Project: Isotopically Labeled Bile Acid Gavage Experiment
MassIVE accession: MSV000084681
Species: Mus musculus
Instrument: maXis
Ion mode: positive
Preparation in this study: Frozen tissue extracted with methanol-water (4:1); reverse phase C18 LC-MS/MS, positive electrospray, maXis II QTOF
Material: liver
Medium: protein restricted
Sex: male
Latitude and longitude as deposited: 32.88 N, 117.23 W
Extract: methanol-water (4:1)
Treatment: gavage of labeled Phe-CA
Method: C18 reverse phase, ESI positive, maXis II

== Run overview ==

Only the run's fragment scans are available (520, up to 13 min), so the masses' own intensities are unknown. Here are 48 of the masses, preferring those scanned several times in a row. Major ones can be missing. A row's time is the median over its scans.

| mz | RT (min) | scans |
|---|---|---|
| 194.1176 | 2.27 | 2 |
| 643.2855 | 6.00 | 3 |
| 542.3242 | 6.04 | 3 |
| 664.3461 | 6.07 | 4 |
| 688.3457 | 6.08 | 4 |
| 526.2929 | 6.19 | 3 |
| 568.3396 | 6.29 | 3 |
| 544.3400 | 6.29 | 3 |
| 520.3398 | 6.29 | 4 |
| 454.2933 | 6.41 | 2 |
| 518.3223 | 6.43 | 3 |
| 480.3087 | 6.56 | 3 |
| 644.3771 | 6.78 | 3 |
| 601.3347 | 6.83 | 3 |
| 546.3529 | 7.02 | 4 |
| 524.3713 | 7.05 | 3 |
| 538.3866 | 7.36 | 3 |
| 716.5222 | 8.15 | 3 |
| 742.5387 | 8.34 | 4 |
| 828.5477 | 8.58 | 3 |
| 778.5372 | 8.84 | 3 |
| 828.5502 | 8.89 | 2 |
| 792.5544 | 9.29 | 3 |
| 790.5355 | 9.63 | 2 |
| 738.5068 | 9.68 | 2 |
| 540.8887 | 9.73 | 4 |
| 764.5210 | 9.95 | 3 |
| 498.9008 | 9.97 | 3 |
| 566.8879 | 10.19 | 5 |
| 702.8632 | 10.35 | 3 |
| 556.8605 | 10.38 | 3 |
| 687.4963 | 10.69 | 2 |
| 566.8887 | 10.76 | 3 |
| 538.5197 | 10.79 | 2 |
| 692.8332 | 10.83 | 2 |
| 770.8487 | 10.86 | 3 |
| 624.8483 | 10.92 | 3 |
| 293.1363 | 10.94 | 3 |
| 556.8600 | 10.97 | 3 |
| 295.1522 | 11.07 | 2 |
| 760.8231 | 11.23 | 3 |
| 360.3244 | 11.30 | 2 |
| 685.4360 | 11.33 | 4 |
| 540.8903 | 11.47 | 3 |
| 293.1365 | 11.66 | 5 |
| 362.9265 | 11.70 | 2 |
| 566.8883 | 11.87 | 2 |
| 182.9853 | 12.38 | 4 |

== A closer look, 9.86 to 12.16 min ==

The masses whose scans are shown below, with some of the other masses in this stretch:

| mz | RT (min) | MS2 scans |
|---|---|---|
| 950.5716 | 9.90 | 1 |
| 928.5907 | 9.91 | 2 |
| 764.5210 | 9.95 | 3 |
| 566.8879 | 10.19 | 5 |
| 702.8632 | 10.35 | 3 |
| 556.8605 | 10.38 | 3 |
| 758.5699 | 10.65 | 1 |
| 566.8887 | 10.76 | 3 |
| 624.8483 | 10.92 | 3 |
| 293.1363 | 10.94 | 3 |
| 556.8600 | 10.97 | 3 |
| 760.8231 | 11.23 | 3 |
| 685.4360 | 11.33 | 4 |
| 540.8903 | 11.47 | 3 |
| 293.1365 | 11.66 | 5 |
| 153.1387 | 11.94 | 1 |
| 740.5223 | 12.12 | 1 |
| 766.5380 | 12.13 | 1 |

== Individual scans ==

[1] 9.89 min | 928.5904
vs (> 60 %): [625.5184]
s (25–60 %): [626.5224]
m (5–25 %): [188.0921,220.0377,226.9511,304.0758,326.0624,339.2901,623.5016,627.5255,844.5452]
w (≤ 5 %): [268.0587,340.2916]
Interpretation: Ion formula C49H87NO13P+; adduct and structure open. Estimated probability 0.95. Likely class: Glycerophospholipids.
Peaks:
m/z 188.0921 C8H14NO4+
m/z 220.0377 C7H11NO5P+
m/z 268.0587 C8H15NO7P+
m/z 326.0624 C10H17NO9P+
m/z 339.2901 C21H39O3+

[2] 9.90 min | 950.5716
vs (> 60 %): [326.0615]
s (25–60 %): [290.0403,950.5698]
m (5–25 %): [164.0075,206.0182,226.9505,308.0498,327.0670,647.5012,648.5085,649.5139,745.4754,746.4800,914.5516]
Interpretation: Ion C49H86NNaO13P+, likely [M+Na]+ of C49H86NO13P; structure open. Estimated probability 0.92. Likely class: Glycerophospholipids.
Chance of each structure for C49H86NO13P [M+Na]+:
CCCCCC=CCC=CCC=CCC=CCCCC(=O)OC(COC(=O)CCCCCCCC=CCCCCCCCC)COP(=O)(O)OCCNCC1(O)OCC(O)C(O)C1O (in silico): 16%
CCCCCC=CCC=CCC=CCC=CCCCC(=O)OCC(COP(=O)(O)OCCNCC1(O)OCC(O)C(O)C1O)OC(=O)CCCCCCCC=CCCCCCCCC (in silico): 3%
none of these: 81%
Peaks:
m/z 164.0075 C2H8NNaO4P+
m/z 206.0182 C4H10NNaO5P+
m/z 290.0403 C8H14NNaO7P+
m/z 326.0615 C8H18NNaO9P+
m/z 648.5085 C37H72NNaO4P+
m/z 950.5698 C49H86NNaO13P+ precursor

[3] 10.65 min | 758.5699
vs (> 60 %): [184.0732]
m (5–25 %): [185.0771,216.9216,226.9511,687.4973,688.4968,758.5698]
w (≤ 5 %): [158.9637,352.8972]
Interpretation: Fragments are those of a phosphatidylcholine. Mass fits PC 34:2, C42H80NO8P, as [M+H]+. Sum composition; the individual chains are not resolved.
Peaks:
m/z 184.0732 C5H15NO4P+
m/z 687.4973 C38H72O8P+ loss of C4H9N
m/z 758.5698 C42H81NO8P+ precursor

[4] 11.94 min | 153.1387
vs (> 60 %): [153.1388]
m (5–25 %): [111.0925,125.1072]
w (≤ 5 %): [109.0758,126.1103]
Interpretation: Ion formula C9H17N2+; adduct and structure open. Estimated probability 1.00.
Peaks:
m/z 109.0758 C6H9N2+ loss of C3H8
m/z 111.0925 C6H11N2+ loss of C3H6
m/z 125.1072 C7H13N2+ loss of C2H4
m/z 153.1388 C9H17N2+ precursor

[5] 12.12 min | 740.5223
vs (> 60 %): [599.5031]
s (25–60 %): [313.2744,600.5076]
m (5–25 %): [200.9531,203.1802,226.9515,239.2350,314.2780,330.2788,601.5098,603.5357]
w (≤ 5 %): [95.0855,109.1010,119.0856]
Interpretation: Lipid: PE 36:4 (C41H74NO8P, [M+H]+).
Peaks:
m/z 95.0855 C7H11+
m/z 109.1010 C8H13+
m/z 119.0856 C9H11+
m/z 203.1802 C15H23+
m/z 313.2744 C19H37O3+
m/z 330.2788 C22H36NO+
m/z 599.5031 C39H67O4+
m/z 603.5357 C39H71O4+

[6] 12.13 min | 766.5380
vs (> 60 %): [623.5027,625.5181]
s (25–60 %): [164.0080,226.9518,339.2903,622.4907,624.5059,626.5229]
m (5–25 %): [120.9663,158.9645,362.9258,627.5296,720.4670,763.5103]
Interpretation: Lipid: PE 38:5 (C43H76NO8P, [M+H]+).
Peaks:
m/z 339.2903 C21H39O3+
m/z 625.5181 C41H69O4+

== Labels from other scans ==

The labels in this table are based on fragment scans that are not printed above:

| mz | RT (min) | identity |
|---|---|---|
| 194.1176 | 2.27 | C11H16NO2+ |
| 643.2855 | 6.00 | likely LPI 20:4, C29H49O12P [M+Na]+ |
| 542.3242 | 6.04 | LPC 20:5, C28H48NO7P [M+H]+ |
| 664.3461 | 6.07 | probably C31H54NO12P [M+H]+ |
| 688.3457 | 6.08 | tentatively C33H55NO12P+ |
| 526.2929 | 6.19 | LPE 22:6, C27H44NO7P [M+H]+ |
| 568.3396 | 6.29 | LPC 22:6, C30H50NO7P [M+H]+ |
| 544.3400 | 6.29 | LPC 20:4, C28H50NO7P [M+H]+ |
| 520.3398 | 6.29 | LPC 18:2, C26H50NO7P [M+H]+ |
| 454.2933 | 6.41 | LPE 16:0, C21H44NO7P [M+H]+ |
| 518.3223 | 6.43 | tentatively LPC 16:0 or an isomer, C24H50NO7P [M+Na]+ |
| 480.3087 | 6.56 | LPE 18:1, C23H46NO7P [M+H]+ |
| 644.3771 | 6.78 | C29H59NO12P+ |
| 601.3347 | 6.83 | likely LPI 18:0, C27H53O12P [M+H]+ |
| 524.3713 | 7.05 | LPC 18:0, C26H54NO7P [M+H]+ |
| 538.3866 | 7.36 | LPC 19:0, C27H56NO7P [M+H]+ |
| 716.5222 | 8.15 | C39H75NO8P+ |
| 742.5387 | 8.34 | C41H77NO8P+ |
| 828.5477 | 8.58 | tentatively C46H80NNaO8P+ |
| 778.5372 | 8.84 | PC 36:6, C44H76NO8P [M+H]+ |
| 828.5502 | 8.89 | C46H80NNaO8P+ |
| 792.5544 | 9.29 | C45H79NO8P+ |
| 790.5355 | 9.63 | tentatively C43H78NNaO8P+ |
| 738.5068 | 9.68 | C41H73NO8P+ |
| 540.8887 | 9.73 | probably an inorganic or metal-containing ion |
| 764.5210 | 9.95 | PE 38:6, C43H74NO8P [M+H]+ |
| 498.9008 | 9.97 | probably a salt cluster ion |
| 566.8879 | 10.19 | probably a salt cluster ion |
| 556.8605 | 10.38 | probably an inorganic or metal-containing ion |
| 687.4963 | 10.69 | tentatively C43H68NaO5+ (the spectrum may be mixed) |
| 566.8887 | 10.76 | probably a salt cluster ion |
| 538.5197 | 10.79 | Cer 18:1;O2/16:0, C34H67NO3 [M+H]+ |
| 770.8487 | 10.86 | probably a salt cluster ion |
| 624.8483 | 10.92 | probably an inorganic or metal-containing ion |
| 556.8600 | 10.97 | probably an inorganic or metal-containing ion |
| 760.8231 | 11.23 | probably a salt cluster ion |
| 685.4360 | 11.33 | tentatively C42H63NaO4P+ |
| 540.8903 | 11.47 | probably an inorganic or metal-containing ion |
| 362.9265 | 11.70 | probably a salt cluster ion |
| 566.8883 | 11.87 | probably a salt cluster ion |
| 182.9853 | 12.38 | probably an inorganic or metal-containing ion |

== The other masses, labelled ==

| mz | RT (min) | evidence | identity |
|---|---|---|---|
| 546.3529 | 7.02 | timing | probably [M+Na]+ of the molecule that gives 524.3713 (LPC 18:0) |
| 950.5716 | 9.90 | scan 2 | probably C49H86NO13P [M+Na]+ |
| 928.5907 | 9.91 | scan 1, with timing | probably [M+H]+ of the molecule that gives 950.5716 (C49H86NO13P) |
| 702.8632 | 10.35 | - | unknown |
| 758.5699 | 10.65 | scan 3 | PC 34:2, C42H80NO8P [M+H]+ |
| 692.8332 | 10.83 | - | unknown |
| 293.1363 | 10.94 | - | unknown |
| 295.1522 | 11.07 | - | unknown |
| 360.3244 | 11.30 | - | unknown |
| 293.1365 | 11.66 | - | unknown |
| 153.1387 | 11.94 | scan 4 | C9H17N2+ |
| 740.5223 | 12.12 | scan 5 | PE 36:4, C41H74NO8P [M+H]+ |
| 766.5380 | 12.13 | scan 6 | PE 38:5, C43H76NO8P [M+H]+ |

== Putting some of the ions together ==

- At 7.05 min, 2 masses probably come from one molecule, LPC 18:0 (C26H54NO7P): 524.3713 [M+H]+ and 546.3529 [M+Na]+.
- At 9.90 min, 2 masses probably come from one molecule, C49H86NO13P: 950.5716 [M+Na]+ and 928.5907 [M+H]+.